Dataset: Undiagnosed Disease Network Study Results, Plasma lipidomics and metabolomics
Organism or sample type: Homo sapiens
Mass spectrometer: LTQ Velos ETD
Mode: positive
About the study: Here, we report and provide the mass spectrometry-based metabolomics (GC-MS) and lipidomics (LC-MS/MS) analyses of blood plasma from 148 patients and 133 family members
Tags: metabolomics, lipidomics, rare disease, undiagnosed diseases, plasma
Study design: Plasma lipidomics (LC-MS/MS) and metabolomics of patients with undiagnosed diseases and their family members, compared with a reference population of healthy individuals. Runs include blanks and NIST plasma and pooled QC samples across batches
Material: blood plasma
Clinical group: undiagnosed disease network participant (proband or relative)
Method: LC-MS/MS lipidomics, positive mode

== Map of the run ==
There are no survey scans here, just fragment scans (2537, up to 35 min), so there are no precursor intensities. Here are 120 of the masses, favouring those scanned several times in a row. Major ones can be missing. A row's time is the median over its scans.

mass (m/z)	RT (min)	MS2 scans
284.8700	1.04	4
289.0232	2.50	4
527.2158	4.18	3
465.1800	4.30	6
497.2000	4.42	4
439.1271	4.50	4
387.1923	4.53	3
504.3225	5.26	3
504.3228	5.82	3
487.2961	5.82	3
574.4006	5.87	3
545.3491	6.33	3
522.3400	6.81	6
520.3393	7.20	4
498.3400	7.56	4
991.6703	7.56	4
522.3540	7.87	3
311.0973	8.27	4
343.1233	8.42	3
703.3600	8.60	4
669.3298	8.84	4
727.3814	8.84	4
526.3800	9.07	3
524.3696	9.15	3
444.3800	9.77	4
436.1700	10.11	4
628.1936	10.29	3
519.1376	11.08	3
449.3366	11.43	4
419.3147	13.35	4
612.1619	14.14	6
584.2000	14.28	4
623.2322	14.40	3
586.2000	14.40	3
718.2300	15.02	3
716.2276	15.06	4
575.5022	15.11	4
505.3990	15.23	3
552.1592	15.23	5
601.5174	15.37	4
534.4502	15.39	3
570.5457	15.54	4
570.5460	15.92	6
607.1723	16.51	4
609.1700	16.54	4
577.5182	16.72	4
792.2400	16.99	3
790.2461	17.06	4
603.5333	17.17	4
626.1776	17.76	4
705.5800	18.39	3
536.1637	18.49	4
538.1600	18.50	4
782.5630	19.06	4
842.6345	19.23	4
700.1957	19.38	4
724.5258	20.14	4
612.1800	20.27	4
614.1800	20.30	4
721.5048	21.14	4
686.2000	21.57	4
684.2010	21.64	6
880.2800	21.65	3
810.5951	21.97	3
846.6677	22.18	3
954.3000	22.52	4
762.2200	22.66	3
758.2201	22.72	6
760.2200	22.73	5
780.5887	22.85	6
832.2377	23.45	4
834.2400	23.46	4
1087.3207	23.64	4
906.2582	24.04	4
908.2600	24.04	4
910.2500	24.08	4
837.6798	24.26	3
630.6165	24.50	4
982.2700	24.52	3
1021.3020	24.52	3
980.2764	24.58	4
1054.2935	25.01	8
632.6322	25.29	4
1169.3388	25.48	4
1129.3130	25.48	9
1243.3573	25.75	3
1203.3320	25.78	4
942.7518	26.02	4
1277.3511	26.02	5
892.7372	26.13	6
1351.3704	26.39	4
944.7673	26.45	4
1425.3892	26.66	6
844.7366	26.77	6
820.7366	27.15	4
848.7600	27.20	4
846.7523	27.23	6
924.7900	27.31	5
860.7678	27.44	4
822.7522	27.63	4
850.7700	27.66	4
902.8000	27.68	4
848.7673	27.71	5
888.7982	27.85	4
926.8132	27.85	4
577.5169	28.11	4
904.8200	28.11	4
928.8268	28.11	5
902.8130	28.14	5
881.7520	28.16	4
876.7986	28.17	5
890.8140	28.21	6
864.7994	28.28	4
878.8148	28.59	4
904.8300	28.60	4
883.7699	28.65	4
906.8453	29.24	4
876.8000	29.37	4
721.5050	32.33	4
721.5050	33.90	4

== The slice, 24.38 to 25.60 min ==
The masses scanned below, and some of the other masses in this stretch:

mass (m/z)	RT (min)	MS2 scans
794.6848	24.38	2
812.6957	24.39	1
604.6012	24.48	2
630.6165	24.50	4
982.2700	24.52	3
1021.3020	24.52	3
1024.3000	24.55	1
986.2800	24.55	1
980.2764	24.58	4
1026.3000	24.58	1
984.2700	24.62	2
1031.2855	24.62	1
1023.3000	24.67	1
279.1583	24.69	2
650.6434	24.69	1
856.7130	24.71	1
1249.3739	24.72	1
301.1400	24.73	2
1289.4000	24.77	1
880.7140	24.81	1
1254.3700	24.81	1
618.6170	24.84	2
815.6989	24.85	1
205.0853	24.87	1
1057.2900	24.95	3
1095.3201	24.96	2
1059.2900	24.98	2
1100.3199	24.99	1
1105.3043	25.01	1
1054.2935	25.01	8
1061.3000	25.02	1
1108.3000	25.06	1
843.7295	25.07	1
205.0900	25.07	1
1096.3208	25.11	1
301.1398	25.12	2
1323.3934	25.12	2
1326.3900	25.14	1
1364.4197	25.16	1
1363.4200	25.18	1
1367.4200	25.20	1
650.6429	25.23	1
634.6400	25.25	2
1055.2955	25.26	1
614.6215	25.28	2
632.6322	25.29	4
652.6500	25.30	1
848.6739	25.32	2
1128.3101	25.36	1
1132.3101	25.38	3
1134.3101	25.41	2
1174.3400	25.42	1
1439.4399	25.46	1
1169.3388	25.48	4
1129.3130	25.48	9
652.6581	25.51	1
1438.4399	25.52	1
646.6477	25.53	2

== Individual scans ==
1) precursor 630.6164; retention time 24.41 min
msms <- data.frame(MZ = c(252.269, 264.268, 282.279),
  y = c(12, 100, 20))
Tentatively the lipid Cer 42:2;O2 (C42H81NO3, [M+H-H2O]+). Estimated probability 0.67.
Fragment ions:
  252.269: C17H34N+
  264.268: C18H34N+
  282.279: C18H36NO+

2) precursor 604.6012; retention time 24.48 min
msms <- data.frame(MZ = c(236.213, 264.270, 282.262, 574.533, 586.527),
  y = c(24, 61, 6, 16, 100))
Tentative composition C40H78NO2+. Some main peaks are unassigned, so the spectrum may be mixed.

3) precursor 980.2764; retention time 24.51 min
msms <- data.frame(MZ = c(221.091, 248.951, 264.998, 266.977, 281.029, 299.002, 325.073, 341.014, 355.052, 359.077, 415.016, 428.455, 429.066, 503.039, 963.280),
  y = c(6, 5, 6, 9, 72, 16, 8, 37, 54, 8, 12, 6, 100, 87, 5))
Reads as siloxane background ion. A better scan would help confirm this. Estimated probability 0.93.

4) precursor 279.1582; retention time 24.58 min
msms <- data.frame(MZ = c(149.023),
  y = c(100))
C16H23O4+; most likely C16H22O4 as [M+H]+. No structure assigned. Estimated probability 0.88. Class: Benzene and substituted derivatives.
Fragment ions:
  149.023: C8H5O3+
Candidates for C16H22O4 [M+H]+, with the chance of each:
  Diisobutyl phthalate, CC(C)COC(=O)c1ccccc1C(=O)OCC(C)C (0.29)
  Dibutyl phthalate, CCCCOC(=O)c1ccccc1C(=O)OCCCC (0.08)
  Octyl hydrogen phthalate, CCCCCCCCOC(=O)c1ccccc1C(=O)O (0.06)
  something else (0.57)

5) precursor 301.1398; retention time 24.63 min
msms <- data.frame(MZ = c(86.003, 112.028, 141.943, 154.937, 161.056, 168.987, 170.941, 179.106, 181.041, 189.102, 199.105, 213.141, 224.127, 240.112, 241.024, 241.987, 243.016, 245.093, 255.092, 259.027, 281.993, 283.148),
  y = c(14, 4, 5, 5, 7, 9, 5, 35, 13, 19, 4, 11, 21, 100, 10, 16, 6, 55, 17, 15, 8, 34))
Tentative composition C16H22NaO4+.

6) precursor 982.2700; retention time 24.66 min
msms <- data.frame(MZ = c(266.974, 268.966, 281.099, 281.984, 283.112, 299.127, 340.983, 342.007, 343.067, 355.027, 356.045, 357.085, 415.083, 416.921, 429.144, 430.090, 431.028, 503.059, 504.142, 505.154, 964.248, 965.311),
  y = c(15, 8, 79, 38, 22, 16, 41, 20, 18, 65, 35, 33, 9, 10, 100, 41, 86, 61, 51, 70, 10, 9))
Reads as siloxane background ion. A better scan would help confirm this. Estimated probability 0.90.

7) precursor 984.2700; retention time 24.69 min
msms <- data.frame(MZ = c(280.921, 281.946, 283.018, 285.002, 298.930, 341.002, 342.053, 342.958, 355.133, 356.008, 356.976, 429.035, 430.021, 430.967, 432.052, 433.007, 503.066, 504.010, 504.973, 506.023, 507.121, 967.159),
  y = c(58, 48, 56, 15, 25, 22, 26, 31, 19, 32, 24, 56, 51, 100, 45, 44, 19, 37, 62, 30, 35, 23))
Reads as siloxane background ion. A better scan would help confirm this. Estimated probability 0.93.

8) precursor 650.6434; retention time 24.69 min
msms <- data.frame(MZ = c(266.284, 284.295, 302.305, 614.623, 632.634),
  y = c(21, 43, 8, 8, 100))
Tentatively the lipid Cer 42:1;O2 (C42H83NO3, [M+H]+). Estimated probability 0.67.
Fragment ions:
  266.284: C18H36N+
  284.295: C18H38NO+
  302.305: C18H40NO2+
  614.623: C42H80NO+ (2 H2O lost)
  632.634: C42H82NO2+ (H2O lost)

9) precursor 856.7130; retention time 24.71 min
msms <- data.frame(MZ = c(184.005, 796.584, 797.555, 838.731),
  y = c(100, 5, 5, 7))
Tentative composition C50H99NO7P+. A better scan would help confirm this. Some main peaks are unassigned, so the spectrum may be mixed.

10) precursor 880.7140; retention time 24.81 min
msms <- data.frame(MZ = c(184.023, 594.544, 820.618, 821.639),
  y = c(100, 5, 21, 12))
Tentative composition C52H99NO7P+. A better scan would help confirm this.

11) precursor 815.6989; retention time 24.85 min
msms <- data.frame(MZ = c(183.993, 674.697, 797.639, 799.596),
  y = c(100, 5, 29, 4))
The ion is C47H96N2O6P+. A better scan would help confirm this.

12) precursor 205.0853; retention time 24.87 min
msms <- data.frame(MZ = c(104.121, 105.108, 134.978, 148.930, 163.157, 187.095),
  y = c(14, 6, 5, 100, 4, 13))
The ion is C12H13O3+. A better scan would help confirm this. Some main peaks are unassigned, so the spectrum may be mixed.

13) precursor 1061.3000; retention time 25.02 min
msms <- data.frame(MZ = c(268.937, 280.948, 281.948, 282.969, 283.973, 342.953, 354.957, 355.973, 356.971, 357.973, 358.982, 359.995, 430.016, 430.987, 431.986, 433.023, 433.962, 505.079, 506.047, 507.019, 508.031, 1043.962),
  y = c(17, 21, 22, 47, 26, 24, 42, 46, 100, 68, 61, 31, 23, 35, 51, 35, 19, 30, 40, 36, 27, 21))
Reads as siloxane background ion. A better scan would help confirm this. Estimated probability 0.93.

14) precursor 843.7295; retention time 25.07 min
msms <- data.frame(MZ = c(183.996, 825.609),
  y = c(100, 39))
Tentative composition C49H100N2O6P+. A better scan would help confirm this.

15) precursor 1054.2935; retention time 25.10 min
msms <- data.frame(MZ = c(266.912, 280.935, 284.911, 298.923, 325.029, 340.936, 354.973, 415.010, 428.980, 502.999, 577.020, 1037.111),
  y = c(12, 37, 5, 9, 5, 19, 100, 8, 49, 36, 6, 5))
Reads as siloxane background ion. A better scan would help confirm this. Estimated probability 0.93.

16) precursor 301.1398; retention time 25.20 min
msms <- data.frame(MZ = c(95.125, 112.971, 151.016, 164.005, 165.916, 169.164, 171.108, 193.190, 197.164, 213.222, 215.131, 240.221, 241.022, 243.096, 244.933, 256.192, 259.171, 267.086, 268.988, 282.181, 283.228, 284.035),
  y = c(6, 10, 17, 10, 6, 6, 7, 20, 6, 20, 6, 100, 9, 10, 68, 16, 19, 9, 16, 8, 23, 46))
The ion is C16H22NaO4+. Another ion of the same compound would help confirm this.

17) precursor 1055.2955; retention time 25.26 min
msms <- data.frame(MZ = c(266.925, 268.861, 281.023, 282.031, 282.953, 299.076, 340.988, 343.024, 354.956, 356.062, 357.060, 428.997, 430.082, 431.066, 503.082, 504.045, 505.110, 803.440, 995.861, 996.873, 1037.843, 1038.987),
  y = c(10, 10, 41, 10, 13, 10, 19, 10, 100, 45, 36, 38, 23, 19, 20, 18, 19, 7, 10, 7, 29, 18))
Reads as siloxane background ion. A better scan would help confirm this. Estimated probability 0.93.

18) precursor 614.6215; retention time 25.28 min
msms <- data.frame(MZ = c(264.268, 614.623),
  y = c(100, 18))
Tentatively the lipid Cer 42:1;O2 (C42H83NO3, [M+H-2H2O]+). Estimated probability 0.59.
Fragment ions:
  264.268: C18H34N+
  614.623: precursor

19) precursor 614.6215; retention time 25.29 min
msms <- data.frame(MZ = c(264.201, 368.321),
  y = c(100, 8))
Tentative composition C42H80NO+. A better scan would help confirm this. Some main peaks are unassigned, so the spectrum may be mixed.

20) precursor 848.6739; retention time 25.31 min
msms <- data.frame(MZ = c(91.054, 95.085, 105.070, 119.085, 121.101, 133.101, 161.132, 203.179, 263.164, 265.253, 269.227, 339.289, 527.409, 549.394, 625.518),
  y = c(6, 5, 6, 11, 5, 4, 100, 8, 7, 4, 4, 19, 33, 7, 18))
C54H90NO6+; most likely C54H86O6 as [M+NH4]+. No structure assigned. Estimated probability 0.95. Class: Glycerolipids.
Fragment ions:
  91.054: C7H7+
  95.085: C7H11+
  105.070: C8H9+
  119.085: C9H11+
  121.101: C9H13+
  133.101: C10H13+
  161.132: C12H17+
  203.179: C15H23+
  263.164: C16H23O3+
  265.253: C18H33O+
  269.227: C20H29+
  339.289: C21H39O3+
  527.409: C34H55O4+
  549.394: C36H53O4+
  625.518: C41H69O4+

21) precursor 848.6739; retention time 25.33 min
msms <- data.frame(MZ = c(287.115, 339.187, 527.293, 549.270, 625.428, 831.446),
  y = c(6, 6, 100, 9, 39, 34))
The ion is C54H90NO6+. A better scan would help confirm this. Some main peaks are unassigned, so the spectrum may be mixed.

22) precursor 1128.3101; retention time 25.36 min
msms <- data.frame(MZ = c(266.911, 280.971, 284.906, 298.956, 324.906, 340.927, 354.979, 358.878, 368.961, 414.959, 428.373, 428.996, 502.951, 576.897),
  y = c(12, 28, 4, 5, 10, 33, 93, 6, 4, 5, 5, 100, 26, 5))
Reads as siloxane background ion. A better scan would help confirm this. Estimated probability 0.93.

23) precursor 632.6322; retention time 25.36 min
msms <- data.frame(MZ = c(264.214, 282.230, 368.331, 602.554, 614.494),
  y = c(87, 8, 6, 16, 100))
The ion is C42H82NO2+. A better scan would help confirm this. Some main peaks are unassigned, so the spectrum may be mixed.

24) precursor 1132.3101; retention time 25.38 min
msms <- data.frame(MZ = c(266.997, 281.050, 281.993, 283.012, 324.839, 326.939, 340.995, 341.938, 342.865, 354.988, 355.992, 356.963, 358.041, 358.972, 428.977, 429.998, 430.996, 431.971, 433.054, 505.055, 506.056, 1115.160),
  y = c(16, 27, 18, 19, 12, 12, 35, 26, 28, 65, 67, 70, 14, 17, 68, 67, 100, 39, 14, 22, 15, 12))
Reads as siloxane background ion. A better scan would help confirm this. Estimated probability 0.93.

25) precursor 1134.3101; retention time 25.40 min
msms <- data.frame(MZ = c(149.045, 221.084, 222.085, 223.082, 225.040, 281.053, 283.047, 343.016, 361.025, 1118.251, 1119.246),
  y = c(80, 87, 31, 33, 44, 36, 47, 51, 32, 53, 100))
Reads as siloxane background ion. Estimated probability 0.95.

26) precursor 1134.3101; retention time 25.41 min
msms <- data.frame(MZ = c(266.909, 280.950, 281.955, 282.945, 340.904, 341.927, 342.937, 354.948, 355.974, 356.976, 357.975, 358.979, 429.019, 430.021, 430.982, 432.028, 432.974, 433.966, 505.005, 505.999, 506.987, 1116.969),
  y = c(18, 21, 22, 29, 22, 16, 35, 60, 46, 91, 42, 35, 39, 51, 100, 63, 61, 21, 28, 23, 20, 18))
Reads as siloxane background ion. A better scan would help confirm this. Estimated probability 0.93.

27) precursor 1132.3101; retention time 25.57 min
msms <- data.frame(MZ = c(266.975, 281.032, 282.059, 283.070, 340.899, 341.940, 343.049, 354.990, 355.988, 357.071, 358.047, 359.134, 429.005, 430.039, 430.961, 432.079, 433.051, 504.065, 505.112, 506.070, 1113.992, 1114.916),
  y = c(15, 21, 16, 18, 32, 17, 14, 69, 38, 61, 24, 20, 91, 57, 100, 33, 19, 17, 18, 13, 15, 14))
Reads as siloxane background ion. A better scan would help confirm this. Estimated probability 0.93.

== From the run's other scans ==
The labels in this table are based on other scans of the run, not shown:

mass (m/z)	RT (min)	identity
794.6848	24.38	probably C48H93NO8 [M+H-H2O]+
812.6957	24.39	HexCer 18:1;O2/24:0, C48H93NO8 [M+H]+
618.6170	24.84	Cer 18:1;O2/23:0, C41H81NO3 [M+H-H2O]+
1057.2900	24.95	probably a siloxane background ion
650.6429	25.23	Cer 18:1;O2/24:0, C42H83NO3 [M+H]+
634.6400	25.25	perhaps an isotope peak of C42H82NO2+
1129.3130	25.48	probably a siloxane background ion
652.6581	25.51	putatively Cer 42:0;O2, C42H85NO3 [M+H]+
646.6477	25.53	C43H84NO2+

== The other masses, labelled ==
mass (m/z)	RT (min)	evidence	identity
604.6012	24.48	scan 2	tentatively C40H78NO2+ (the spectrum may be mixed)
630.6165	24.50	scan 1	tentatively Cer 42:2;O2, C42H81NO3 [M+H-H2O]+
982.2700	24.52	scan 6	probably a siloxane background ion
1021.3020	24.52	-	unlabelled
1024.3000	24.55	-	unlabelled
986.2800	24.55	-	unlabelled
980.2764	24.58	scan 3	probably a siloxane background ion
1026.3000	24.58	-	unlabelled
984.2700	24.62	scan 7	probably a siloxane background ion
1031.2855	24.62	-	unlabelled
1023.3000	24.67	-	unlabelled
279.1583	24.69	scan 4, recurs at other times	probably C16H22O4 [M+H]+ (perhaps background, or a peak's tail)
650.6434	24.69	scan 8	tentatively Cer 42:1;O2, C42H83NO3 [M+H]+
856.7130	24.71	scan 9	tentatively C50H99NO7P+ (the spectrum may be mixed)
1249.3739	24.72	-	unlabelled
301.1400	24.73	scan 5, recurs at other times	tentatively C16H22NaO4+ (perhaps background, or a peak's tail)
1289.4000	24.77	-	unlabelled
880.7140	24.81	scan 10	tentatively C52H99NO7P+
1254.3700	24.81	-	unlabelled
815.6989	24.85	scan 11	probably C47H96N2O6P+
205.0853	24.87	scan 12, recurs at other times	probably C12H13O3+ (the spectrum may be mixed) (perhaps background, or a peak's tail)
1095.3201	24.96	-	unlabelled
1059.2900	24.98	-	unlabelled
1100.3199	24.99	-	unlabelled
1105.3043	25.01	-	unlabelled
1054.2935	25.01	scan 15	probably a siloxane background ion
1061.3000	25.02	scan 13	probably a siloxane background ion
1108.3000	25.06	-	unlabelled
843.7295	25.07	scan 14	tentatively C49H100N2O6P+
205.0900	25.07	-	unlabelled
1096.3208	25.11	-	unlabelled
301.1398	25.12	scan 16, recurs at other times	probably C16H22NaO4+ (perhaps background, or a peak's tail)
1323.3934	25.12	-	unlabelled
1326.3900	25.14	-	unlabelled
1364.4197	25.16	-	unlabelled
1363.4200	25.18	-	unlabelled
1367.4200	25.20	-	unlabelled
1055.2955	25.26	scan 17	probably a siloxane background ion
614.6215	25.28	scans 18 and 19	tentatively Cer 42:1;O2, C42H83NO3 [M+H-2H2O]+
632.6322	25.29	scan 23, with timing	probably [M+H-H2O]+ of the molecule that gives 650.6429 (Cer 18:1;O2/24:0)
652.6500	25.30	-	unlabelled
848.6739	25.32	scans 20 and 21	probably C54H86O6 [M+NH4]+
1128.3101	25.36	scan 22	probably a siloxane background ion
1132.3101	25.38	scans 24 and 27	probably a siloxane background ion
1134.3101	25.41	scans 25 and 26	probably a siloxane background ion
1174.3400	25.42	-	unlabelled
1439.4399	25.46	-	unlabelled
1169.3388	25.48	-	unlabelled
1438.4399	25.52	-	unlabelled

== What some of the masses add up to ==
- At 25.23 min, 2 masses probably come from one molecule, Cer 18:1;O2/24:0 (C42H83NO3): 650.6429 [M+H]+ and 632.6322 [M+H-H2O]+.